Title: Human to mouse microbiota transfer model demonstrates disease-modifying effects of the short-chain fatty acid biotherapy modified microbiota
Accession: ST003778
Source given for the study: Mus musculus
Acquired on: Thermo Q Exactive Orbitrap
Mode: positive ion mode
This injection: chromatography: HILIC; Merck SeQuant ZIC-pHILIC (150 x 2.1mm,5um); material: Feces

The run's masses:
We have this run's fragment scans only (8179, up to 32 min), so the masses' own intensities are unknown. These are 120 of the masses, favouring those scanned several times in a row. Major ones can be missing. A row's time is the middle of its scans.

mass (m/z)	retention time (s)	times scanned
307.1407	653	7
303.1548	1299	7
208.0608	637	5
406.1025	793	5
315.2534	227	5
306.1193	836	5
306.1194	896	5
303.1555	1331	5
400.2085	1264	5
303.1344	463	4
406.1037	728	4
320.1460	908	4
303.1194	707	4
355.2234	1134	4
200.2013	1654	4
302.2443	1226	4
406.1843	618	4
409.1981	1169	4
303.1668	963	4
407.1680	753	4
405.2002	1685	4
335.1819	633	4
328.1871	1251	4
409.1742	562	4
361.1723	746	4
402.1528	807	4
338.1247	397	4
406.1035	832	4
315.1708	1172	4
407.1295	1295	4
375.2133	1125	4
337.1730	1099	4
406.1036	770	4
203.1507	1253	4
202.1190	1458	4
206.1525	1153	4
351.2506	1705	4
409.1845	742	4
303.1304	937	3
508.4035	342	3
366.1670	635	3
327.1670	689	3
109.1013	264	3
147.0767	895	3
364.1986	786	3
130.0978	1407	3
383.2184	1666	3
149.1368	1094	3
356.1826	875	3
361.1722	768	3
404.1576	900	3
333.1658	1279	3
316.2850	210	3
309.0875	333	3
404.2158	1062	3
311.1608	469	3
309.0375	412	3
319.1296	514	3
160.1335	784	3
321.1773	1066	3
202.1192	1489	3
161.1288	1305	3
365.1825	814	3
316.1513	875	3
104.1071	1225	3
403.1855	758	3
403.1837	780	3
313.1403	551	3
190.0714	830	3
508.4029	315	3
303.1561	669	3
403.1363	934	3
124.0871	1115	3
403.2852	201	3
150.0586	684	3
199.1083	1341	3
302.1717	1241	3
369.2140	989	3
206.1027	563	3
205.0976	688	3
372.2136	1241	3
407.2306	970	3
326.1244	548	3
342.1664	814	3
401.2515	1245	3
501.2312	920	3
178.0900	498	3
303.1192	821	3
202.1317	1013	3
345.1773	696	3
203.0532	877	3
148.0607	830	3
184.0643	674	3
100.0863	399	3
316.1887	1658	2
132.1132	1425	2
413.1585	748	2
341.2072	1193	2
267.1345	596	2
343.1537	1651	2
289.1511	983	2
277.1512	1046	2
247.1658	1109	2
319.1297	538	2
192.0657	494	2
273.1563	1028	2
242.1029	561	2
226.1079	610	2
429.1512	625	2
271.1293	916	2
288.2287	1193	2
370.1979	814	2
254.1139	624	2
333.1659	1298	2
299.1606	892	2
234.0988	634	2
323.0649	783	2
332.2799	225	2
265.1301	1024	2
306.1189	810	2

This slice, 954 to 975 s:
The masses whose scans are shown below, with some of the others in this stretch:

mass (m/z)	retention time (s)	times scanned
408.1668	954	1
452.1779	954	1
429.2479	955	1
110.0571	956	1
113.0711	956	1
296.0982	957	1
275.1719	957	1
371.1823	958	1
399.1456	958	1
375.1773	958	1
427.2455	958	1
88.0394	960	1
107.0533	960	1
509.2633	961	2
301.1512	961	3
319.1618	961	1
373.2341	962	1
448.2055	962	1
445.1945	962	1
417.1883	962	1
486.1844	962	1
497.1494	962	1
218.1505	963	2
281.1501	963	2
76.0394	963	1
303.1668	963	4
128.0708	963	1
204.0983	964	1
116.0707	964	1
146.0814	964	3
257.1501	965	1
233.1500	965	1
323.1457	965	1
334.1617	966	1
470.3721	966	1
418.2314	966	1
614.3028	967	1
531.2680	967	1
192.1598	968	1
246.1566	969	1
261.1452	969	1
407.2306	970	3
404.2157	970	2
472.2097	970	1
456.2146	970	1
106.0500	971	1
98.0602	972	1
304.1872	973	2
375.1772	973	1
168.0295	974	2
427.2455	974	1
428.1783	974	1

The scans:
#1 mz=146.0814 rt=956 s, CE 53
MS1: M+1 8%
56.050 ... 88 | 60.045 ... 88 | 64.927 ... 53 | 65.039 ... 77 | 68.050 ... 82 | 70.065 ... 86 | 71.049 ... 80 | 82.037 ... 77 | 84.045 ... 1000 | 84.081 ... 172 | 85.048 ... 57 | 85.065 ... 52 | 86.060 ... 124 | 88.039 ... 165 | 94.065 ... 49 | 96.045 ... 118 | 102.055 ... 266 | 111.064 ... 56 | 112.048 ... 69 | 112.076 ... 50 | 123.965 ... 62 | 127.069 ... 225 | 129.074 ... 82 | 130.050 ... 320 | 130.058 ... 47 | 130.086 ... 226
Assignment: Likely formula C6H11NO3 ([M+H]+, ion C6H12NO3+).
Annotated peaks: 56.050 = C3H6N+ | 60.045 = C2H6NO+ | 65.039 = C5H5+ | 68.050 = C4H6N+ | 70.065 = C4H8N+ | 71.049 = C4H7O+ | 84.045 = C4H6NO+ | 84.081 = C5H10N+ | 85.065 = C5H9O+ | 86.060 = C4H8NO+ | 88.039 = C3H6NO2+ | 96.045 = C5H6NO+ | 102.055 = C4H8NO2+ | 130.050 = C5H8NO3+

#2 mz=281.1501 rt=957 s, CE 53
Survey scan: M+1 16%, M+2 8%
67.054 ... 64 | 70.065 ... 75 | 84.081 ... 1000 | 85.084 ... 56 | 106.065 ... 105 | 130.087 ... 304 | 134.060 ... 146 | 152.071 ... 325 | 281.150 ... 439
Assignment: Best ion formula, uncertain: C14H21N2O4+. Likely class: Carboxylic acids and derivatives.
Annotated peaks: 67.054 = C5H7+ | 70.065 = C4H8N+ | 84.081 = C5H10N+ | 106.065 = C7H8N+ | 130.087 = C6H12NO2+ | 134.060 = C8H8NO+ | 152.071 = C8H10NO2+ | 281.150 = C14H21N2O4+ precursor

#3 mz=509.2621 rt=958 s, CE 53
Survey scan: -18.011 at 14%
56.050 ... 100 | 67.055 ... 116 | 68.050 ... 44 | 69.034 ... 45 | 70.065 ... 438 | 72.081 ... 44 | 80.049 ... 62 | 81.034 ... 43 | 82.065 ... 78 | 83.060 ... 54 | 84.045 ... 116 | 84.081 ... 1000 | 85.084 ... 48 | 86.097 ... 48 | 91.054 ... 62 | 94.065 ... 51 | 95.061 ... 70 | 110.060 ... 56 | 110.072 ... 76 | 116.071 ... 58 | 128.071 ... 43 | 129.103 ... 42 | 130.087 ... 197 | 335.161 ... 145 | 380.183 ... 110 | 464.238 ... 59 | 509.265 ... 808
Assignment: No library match. Ranked ion formulas (unconfirmed): C24H37N4O8+ 0.42. Fragments with one fitting formula: 130.087 C6H12NO2+, 116.071 C5H10NO2+, 110.072 C5H8N3+, 110.060 C6H8NO+, 95.061 C5H7N2+, 94.065 C6H8N+, 91.054 C7H7+, 84.081 C5H10N+, 84.045 C4H6NO+, 83.060 C4H7N2+, 82.065 C5H8N+, 80.049 C5H6N+, 70.065 C4H8N+, 67.055 C5H7+, 56.050 C3H6N+. Often a marker: 84.081 (lysine or pipecolate immonium), 70.065 (proline immonium); isomers are possible.

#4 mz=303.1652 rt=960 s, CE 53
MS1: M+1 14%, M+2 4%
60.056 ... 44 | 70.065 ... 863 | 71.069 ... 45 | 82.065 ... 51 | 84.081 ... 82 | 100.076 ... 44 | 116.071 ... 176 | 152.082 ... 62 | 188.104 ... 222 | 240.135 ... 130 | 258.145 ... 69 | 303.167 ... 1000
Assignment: Likely formula C12H22N4O5 ([M+H]+, ion C12H23N4O5+).
Annotated peaks: 70.065 = C4H8N+ | 82.065 = C5H8N+ | 84.081 = C5H10N+ | 100.076 = C5H10NO+ | 116.071 = C5H10NO2+ | 152.082 = C7H10N3O+ | 188.104 = C7H14N3O3+ | 240.135 = C11H18N3O3+ | 258.145 = C11H20N3O4+ | 303.167 = C12H23N4O5+ precursor

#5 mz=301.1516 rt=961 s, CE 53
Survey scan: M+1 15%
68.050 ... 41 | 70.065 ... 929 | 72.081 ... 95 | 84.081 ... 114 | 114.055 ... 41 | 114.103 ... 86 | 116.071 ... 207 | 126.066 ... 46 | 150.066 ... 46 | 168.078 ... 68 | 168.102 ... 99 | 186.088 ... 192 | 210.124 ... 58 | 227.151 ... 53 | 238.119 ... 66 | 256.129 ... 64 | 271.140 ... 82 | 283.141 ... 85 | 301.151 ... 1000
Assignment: Likely formula C12H20N4O5 ([M+H]+, ion C12H21N4O5+).
Annotated peaks: 68.050 = C4H6N+ | 70.065 = C4H8N+ | 72.081 = C4H10N+ | 84.081 = C5H10N+ | 114.055 = C5H8NO2+ | 114.103 = C5H12N3+ | 116.071 = C5H10NO2+ | 126.066 = C5H8N3O+ | 150.066 = C7H8N3O+ | 168.078 = C7H10N3O2+ | 168.102 = C9H14NO2+ | 186.088 = C7H12N3O3+ | 210.124 = C10H16N3O2+ | 227.151 = C10H19N4O2+ | 238.119 = C11H16N3O3+ | 256.129 = C11H18N3O4+ | 271.140 = C11H19N4O4+ | 283.141 = C12H19N4O4+ | 301.151 = C12H21N4O5+ precursor

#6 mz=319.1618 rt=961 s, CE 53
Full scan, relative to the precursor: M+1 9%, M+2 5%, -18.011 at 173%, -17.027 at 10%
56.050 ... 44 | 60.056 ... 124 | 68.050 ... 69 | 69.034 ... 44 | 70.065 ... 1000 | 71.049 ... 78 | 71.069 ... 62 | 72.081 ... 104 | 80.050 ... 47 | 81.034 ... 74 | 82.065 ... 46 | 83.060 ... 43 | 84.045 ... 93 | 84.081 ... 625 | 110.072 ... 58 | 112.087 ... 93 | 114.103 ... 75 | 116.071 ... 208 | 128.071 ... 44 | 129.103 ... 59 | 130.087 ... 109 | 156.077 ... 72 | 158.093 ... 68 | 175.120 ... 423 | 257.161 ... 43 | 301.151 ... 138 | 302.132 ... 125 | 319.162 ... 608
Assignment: Best ion formula, uncertain: C12H23N4O6+.
Annotated peaks: 56.050 = C3H6N+ | 68.050 = C4H6N+ | 69.034 = C4H5O+ | 70.065 = C4H8N+ | 71.049 = C4H7O+ | 72.081 = C4H10N+ | 80.050 = C5H6N+ | 81.034 = C5H5O+ | 82.065 = C5H8N+ | 83.060 = C4H7N2+ | 84.045 = C4H6NO+ | 84.081 = C5H10N+ | 110.072 = C5H8N3+ | 112.087 = C5H10N3+ | 114.103 = C5H12N3+ | 116.071 = C5H10NO2+ | 128.071 = C6H10NO2+ | 129.103 = C6H13N2O+ | 130.087 = C6H12NO2+ | 156.077 = C6H10N3O2+ | 158.093 = C6H12N3O2+ | 175.120 = C6H15N4O2+ | 257.161 = C11H21N4O3+ | 301.151 = C12H21N4O5+ | 319.162 = C12H23N4O6+ precursor

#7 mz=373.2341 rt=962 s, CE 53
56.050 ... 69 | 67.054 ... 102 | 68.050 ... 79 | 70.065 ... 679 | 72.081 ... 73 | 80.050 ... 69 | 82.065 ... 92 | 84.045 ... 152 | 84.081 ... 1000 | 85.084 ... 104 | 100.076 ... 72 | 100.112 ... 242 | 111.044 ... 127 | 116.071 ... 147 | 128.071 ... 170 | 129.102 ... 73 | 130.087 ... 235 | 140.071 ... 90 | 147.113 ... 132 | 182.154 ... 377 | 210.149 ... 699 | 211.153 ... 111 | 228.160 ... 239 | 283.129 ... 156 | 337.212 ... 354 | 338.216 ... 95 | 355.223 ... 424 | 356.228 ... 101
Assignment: Likely formula C18H32N2O6 ([M+H]+, ion C18H33N2O6+). The spectrum may be mixed.
Structure candidates for C18H32N2O6 [M+H]+, most likely first: O=C(O)CCCCC(=O)NCCCCCCNC(=O)CCCCC(=O)O, p=0.26 | none of these, p=0.74
Annotated peaks: 56.050 = C3H6N+ | 67.054 = C5H7+ | 68.050 = C4H6N+ | 70.065 = C4H8N+ | 72.081 = C4H10N+ | 80.050 = C5H6N+ | 82.065 = C5H8N+ | 84.045 = C4H6NO+ | 84.081 = C5H10N+ | 100.076 = C5H10NO+ | 100.112 = C6H14N+ | 111.044 = C6H7O2+ | 116.071 = C5H10NO2+ | 128.071 = C6H10NO2+ | 129.102 = C6H13N2O+ | 130.087 = C6H12NO2+ | 140.071 = C7H10NO2+ | 147.113 = C6H15N2O2+ | 182.154 = C11H20NO+ | 210.149 = C12H20NO2+ | 228.160 = C12H22NO3+ | 337.212 = C18H29N2O4+ | 355.223 = C18H31N2O5+

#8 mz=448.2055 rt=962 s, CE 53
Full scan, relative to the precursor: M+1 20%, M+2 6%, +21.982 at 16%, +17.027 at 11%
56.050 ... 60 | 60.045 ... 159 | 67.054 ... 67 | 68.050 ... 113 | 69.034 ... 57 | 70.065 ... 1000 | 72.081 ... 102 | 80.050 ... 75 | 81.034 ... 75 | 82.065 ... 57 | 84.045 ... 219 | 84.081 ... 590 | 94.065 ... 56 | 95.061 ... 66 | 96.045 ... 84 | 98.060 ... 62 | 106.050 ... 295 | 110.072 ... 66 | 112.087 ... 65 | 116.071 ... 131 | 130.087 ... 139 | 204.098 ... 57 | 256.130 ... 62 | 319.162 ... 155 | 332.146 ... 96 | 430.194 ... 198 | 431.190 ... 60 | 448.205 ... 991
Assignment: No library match. Ranked ion formulas (unconfirmed): C17H30N5O9+ 0.29. Mass differences fit H2O to 430.194, C5H7NO3 to 319.162. Fragments with one fitting formula: 130.087 C6H12NO2+, 116.071 C5H10NO2+, 112.087 C5H10N3+, 110.072 C5H8N3+, 106.050 C3H8NO3+, 98.060 C5H8NO+, 96.045 C5H6NO+, 95.061 C5H7N2+, 94.065 C6H8N+, 84.081 C5H10N+, 84.045 C4H6NO+, 82.065 C5H8N+, 81.034 C5H5O+, 80.050 C5H6N+, 72.081 C4H10N+, 70.065 C4H8N+, 69.034 C4H5O+, 68.050 C4H6N+, 67.054 C5H7+, 60.045 C2H6NO+, 56.050 C3H6N+. Often a marker: 84.081 (lysine or pipecolate immonium), 84.045 (glutamate or glutamine fragment), 70.065 (proline immonium); isomers are possible.

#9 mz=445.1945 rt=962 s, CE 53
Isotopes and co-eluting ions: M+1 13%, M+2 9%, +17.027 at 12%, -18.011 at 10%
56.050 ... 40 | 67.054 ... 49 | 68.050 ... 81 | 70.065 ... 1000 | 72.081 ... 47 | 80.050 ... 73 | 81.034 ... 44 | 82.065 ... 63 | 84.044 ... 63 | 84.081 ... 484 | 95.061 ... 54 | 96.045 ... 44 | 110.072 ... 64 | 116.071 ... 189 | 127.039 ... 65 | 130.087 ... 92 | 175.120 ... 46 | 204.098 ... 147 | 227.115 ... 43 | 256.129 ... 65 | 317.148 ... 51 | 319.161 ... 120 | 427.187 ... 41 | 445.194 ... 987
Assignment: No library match. Ranked ion formulas (unconfirmed): C19H33N4O4S2+ 0.52; C18H29N4O9+ 0.12. Top candidate: [M+H]+ of C19H32N4O4S2. If C19H33N4O4S2+: fragment formulas: 317.148 C13H25N4OS2+, 256.129 C11H18N3O4+, 227.115 C9H15N4O3+, 204.098 C7H14N3O4+, 175.120 C6H15N4O2+, 130.087 C6H12NO2+, 127.039 C6H7O3+, 116.071 C5H10NO2+, 110.072 C5H8N3+, 96.045 C5H6NO+, 95.061 C5H7N2+, 84.081 C5H10N+, 84.044 C4H6NO+, 82.065 C5H8N+, 81.034 C5H5O+, 80.050 C5H6N+, 72.081 C4H10N+, 70.065 C4H8N+, 68.050 C4H6N+, 67.054 C5H7+, 56.050 C3H6N+.

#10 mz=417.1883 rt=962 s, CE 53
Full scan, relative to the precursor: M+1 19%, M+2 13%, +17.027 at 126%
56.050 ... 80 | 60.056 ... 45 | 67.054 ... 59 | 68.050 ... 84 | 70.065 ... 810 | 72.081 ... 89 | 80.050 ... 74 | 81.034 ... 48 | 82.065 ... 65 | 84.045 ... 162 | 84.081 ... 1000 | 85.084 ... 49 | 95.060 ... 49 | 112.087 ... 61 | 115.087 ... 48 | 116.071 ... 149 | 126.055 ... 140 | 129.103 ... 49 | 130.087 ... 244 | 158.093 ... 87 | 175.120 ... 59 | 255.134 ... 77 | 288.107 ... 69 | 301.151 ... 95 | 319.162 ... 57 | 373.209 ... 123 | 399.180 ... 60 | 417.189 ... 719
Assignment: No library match. Ranked ion formulas (unconfirmed): C19H25N6O5+ 0.53. Top candidate: [M+H]+ of C19H24N6O5. If C19H25N6O5+: assigned ions: 301.151 C12H21N4O5+, 255.134 C12H19N2O4+, 175.120 C6H15N4O2+, 158.093 C6H12N3O2+, 130.087 C6H12NO2+, 129.103 C6H13N2O+, 126.055 C6H8NO2+, 116.071 C5H10NO2+, 115.087 C5H11N2O+, 112.087 C5H10N3+, 95.060 C5H7N2+, 84.081 C5H10N+, 84.045 C4H6NO+, 82.065 C5H8N+, 81.034 C5H5O+, 80.050 C5H6N+, 72.081 C4H10N+, 70.065 C4H8N+, 68.050 C4H6N+, 67.054 C5H7+, 56.050 C3H6N+.

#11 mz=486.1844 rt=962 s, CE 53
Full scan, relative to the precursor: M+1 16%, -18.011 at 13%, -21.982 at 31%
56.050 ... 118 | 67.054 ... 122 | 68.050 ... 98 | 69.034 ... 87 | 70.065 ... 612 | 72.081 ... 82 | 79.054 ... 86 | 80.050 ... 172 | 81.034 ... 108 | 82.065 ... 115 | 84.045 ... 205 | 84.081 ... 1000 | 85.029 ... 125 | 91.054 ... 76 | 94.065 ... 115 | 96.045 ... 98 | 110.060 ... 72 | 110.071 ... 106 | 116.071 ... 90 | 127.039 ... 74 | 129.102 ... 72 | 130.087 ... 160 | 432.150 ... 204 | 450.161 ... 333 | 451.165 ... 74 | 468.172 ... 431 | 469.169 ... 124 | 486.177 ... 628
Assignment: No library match. No formula scored well. Fragments with one fitting formula: 130.087 C6H12NO2+, 129.102 C6H13N2O+, 127.039 C6H7O3+, 116.071 C5H10NO2+, 110.071 C5H8N3+, 110.060 C6H8NO+, 96.045 C5H6NO+, 94.065 C6H8N+, 91.054 C7H7+, 85.029 C4H5O2+, 84.081 C5H10N+, 84.045 C4H6NO+, 82.065 C5H8N+, 81.034 C5H5O+, 80.050 C5H6N+, 79.054 C6H7+, 72.081 C4H10N+, 70.065 C4H8N+, 69.034 C4H5O+, 68.050 C4H6N+, 67.054 C5H7+, 56.050 C3H6N+. Often a marker: 84.081 (lysine or pipecolate immonium), 84.045 (glutamate or glutamine fragment), 70.065 (proline immonium); isomers are possible.

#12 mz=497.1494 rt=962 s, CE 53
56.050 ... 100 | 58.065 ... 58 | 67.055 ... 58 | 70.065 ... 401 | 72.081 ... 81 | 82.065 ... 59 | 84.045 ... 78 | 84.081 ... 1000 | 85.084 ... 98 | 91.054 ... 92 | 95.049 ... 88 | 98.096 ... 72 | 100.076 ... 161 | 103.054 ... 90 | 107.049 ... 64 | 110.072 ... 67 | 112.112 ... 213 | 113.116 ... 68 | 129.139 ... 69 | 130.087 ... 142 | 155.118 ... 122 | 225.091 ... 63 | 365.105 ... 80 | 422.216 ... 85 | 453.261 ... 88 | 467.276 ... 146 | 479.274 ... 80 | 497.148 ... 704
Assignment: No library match. Ranked ion formulas (unconfirmed): C18H26N4NaO11+ 0.26. Fragments with one fitting formula: 155.118 C8H15N2O+, 130.087 C6H12NO2+, 129.139 C7H17N2+, 112.112 C7H14N+, 110.072 C5H8N3+, 107.049 C7H7O+, 103.054 C8H7+, 100.076 C5H10NO+, 98.096 C6H12N+, 95.049 C6H7O+, 91.054 C7H7+, 84.081 C5H10N+, 84.045 C4H6NO+, 82.065 C5H8N+, 72.081 C4H10N+, 70.065 C4H8N+, 67.055 C5H7+, 58.065 C3H8N+, 56.050 C3H6N+. Often a marker: 84.081 (lysine or pipecolate immonium), 70.065 (proline immonium); isomers are possible. The spectrum may be mixed.

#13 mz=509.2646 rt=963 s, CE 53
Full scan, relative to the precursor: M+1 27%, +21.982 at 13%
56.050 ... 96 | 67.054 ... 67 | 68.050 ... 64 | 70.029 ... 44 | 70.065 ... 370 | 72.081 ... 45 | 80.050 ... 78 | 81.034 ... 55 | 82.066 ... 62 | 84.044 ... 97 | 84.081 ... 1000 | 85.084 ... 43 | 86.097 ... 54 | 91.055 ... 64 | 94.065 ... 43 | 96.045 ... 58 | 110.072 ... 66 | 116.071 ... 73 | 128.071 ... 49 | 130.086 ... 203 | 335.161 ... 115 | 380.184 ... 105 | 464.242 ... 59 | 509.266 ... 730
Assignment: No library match. No formula scored well. Fragments with one fitting formula: 130.086 C6H12NO2+, 116.071 C5H10NO2+, 110.072 C5H8N3+, 96.045 C5H6NO+, 91.055 C7H7+, 86.097 C5H12N+, 84.081 C5H10N+, 84.044 C4H6NO+, 82.066 C5H8N+, 81.034 C5H5O+, 80.050 C5H6N+, 70.065 C4H8N+, 68.050 C4H6N+, 67.054 C5H7+, 56.050 C3H6N+. Often a marker: 84.081 (lysine or pipecolate immonium), 70.065 (proline immonium); isomers are possible.

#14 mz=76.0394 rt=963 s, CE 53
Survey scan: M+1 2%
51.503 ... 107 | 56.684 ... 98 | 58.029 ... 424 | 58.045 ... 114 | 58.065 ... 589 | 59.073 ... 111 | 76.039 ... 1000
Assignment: The ion is C2H6NO2+.

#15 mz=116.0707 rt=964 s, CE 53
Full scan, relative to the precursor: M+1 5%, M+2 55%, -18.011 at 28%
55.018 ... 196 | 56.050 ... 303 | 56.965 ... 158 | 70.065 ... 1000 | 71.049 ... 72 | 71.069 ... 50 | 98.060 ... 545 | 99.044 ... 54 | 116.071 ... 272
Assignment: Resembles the [M+H]+ spectrum of 5-aminolevulinic acid (NCC(=O)CCC(=O)O, m/z 132.0655); the precursor differs by -O. So [M+H]+ of C5H9NO2. The scaffold is a hypothesis.
Annotated peaks: 55.018 = C3H3O+ | 56.050 = C3H6N+ | 70.065 = C4H8N+ | 71.049 = C4H7O+ | 98.060 = C5H8NO+ | 116.071 = C5H10NO2+ precursor

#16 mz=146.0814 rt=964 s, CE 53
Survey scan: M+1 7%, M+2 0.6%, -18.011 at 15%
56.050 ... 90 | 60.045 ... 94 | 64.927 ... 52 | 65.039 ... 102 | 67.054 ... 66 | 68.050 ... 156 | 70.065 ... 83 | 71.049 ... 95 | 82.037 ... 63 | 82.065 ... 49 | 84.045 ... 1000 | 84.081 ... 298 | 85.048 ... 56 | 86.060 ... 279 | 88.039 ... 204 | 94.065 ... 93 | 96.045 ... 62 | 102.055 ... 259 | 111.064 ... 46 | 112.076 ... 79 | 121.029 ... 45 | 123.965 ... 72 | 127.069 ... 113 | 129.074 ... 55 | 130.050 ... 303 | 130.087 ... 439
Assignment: Likely formula C6H11NO3 ([M+H]+, ion C6H12NO3+).
Annotated peaks: 56.050 = C3H6N+ | 60.045 = C2H6NO+ | 65.039 = C5H5+ | 67.054 = C5H7+ | 68.050 = C4H6N+ | 70.065 = C4H8N+ | 71.049 = C4H7O+ | 82.065 = C5H8N+ | 84.045 = C4H6NO+ | 84.081 = C5H10N+ | 86.060 = C4H8NO+ | 88.039 = C3H6NO2+ | 96.045 = C5H6NO+ | 102.055 = C4H8NO2+ | 130.050 = C5H8NO3+

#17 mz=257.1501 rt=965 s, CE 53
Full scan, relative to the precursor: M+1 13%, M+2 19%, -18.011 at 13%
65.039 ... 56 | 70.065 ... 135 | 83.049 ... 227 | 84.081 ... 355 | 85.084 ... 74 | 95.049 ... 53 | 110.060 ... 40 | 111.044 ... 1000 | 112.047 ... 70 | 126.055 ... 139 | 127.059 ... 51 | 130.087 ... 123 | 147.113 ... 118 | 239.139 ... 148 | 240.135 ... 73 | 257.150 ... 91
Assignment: Tentatively NC(CCCCNCc1ccc(CO)o1)C(=O)O or a related isomer (C12H20N2O4, [M+H]+). Likely class: Carboxylic acids and derivatives.
Structure candidates for C12H20N2O4 [M+H]+, most likely first: NC(CCCCNCc1ccc(CO)o1)C(=O)O, p=0.33 | NCCCCC(NCc1ccc(CO)o1)C(=O)O, p=0.32 | none of these, p=0.35
Annotated peaks: 65.039 = C5H5+ | 70.065 = C4H8N+ | 83.049 = C5H7O+ | 84.081 = C5H10N+ | 95.049 = C6H7O+ | 110.060 = C6H8NO+ | 111.044 = C6H7O2+ | 126.055 = C6H8NO2+ | 130.087 = C6H12NO2+ | 147.113 = C6H15N2O2+ | 239.139 = C12H19N2O3+ | 257.150 = C12H21N2O4+ precursor

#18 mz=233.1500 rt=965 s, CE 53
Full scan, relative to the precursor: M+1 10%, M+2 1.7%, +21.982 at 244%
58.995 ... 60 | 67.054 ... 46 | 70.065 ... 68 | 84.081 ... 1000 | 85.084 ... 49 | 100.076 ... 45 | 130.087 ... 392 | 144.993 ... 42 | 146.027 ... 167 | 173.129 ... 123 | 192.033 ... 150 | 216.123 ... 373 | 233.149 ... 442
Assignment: Likely formula C10H20N2O4 ([M+H]+, ion C10H21N2O4+). Likely class: Carboxylic acids and derivatives.
Annotated peaks: 67.054 = C5H7+ | 70.065 = C4H8N+ | 84.081 = C5H10N+ | 100.076 = C5H10NO+ | 130.087 = C6H12NO2+ | 173.129 = C8H17N2O2+ | 216.123 = C10H18NO4+ | 233.149 = C10H21N2O4+ precursor

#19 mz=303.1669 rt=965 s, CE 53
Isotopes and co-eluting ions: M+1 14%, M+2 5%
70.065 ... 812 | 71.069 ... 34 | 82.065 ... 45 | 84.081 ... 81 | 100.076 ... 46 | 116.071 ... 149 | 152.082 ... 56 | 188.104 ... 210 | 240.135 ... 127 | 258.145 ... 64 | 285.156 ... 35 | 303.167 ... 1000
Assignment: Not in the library, but it fragments like NIO (CC(N)=NCCCC(N)C(=O)O) offset by +129.0426 = +C5H7NO3. That gives C12H22N4O5 ([M+H]+). The link is tentative.
Annotated peaks: 70.065 = C4H8N+ | 116.071 = C5H10NO2+ | 188.104 = C7H14N3O3+ | 240.135 = C11H18N3O3+ | 258.145 = C11H20N3O4+ | 303.167 = C12H23N4O5+ precursor

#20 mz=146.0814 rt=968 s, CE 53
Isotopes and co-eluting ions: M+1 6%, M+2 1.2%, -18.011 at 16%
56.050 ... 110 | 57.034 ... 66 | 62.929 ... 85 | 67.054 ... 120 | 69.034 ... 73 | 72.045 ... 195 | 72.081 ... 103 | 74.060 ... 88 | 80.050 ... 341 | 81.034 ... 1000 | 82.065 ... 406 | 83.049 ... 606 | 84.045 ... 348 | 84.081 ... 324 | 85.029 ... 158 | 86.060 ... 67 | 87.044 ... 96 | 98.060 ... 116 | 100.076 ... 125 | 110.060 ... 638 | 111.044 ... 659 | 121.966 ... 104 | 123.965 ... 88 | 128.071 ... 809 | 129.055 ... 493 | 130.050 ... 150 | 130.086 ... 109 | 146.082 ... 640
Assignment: Best ion formula, uncertain: C6H12NO3+.
Annotated peaks: 56.050 = C3H6N+ | 57.034 = C3H5O+ | 67.054 = C5H7+ | 69.034 = C4H5O+ | 72.045 = C3H6NO+ | 72.081 = C4H10N+ | 74.060 = C3H8NO+ | 80.050 = C5H6N+ | 81.034 = C5H5O+ | 82.065 = C5H8N+ | 83.049 = C5H7O+ | 84.045 = C4H6NO+ | 84.081 = C5H10N+ | 85.029 = C4H5O2+ | 86.060 = C4H8NO+ | 87.044 = C4H7O2+ | 98.060 = C5H8NO+ | 100.076 = C5H10NO+ | 110.060 = C6H8NO+ | 111.044 = C6H7O2+ | 128.071 = C6H10NO2+ | 129.055 = C6H9O3+ | 130.050 = C5H8NO3+ | 146.082 = C6H12NO3+ precursor

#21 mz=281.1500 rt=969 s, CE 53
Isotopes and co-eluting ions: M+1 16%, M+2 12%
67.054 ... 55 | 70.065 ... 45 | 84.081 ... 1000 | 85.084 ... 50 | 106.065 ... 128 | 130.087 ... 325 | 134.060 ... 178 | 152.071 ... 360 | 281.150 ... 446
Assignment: Best ion formula, uncertain: C14H21N2O4+. Likely class: Carboxylic acids and derivatives.
Annotated peaks: 67.054 = C5H7+ | 70.065 = C4H8N+ | 84.081 = C5H10N+ | 106.065 = C7H8N+ | 130.087 = C6H12NO2+ | 134.060 = C8H8NO+ | 152.071 = C8H10NO2+ | 281.150 = C14H21N2O4+ precursor

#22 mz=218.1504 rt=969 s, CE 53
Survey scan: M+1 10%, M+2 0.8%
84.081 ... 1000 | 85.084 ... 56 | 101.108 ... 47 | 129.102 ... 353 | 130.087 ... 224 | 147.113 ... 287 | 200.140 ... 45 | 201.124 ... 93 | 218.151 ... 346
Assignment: The ion is C9H20N3O3+. Likely class: Carboxylic acids and derivatives.
Annotated peaks: 84.081 = C5H10N+ | 101.108 = C5H13N2+ | 129.102 = C6H13N2O+ | 130.087 = C6H12NO2+ | 147.113 = C6H15N2O2+ | 200.140 = C9H18N3O2+ | 201.124 = C9H17N2O3+ | 218.151 = C9H20N3O3+ precursor

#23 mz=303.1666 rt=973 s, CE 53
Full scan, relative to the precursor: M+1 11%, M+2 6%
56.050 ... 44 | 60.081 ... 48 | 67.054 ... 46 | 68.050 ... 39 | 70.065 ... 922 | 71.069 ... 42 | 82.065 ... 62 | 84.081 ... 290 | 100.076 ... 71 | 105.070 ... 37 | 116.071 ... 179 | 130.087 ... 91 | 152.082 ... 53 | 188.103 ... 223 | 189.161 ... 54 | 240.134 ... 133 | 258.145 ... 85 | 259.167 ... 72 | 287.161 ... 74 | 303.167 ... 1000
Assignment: Likely formula C12H22N4O5 ([M+H]+, ion C12H23N4O5+). Likely class: Carboxylic acids and derivatives.
Annotated peaks: 56.050 = C3H6N+ | 60.081 = C3H10N+ | 67.054 = C5H7+ | 68.050 = C4H6N+ | 70.065 = C4H8N+ | 82.065 = C5H8N+ | 84.081 = C5H10N+ | 100.076 = C5H10NO+ | 105.070 = C8H9+ | 116.071 = C5H10NO2+ | 130.087 = C6H12NO2+ | 152.082 = C7H10N3O+ | 188.103 = C7H14N3O3+ | 189.161 = C9H21N2O2+ | 240.134 = C11H18N3O3+ | 258.145 = C11H20N3O4+ | 303.167 = C12H23N4O5+ precursor

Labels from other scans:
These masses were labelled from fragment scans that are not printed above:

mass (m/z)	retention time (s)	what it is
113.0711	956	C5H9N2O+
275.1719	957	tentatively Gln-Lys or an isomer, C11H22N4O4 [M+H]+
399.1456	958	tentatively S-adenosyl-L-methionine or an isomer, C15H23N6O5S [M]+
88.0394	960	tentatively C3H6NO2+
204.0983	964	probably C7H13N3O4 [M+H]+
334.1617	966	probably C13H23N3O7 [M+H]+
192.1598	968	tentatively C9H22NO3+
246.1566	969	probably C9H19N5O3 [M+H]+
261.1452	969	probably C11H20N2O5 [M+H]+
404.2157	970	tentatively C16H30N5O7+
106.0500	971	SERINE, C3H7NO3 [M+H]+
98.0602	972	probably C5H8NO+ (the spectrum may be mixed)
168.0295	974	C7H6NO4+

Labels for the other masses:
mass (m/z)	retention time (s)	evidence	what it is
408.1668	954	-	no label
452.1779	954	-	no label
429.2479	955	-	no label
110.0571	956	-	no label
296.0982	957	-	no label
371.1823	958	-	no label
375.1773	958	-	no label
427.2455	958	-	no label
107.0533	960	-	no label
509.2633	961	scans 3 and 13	no label
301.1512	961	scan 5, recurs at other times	probably C12H20N4O5 [M+H]+ (perhaps background, or a peak's tail)
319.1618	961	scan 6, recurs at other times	tentatively C12H23N4O6+ (perhaps background, or a peak's tail)
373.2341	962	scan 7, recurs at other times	probably C18H32N2O6 [M+H]+ (the spectrum may be mixed) (perhaps background, or a peak's tail)
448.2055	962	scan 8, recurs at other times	no label (perhaps background, or a peak's tail)
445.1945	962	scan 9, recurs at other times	no label (perhaps background, or a peak's tail)
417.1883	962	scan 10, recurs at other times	no label (perhaps background, or a peak's tail)
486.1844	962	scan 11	no label
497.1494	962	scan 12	no label
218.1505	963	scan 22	C9H20N3O3+
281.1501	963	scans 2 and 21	tentatively C14H21N2O4+
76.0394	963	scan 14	probably C2H6NO2+
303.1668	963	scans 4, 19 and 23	probably C12H22N4O5 [M+H]+
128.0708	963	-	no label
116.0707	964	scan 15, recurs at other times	probably C5H9NO2 [M+H]+ (perhaps background, or a peak's tail)
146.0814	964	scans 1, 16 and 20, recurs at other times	probably C6H11NO3 [M+H]+ (perhaps background, or a peak's tail)
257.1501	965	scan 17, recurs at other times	tentatively NC(CCCCNCc1ccc(CO)o1)C(=O)O or an isomer, C12H20N2O4 [M+H]+ (perhaps background, or a peak's tail)
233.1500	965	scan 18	probably C10H20N2O4 [M+H]+
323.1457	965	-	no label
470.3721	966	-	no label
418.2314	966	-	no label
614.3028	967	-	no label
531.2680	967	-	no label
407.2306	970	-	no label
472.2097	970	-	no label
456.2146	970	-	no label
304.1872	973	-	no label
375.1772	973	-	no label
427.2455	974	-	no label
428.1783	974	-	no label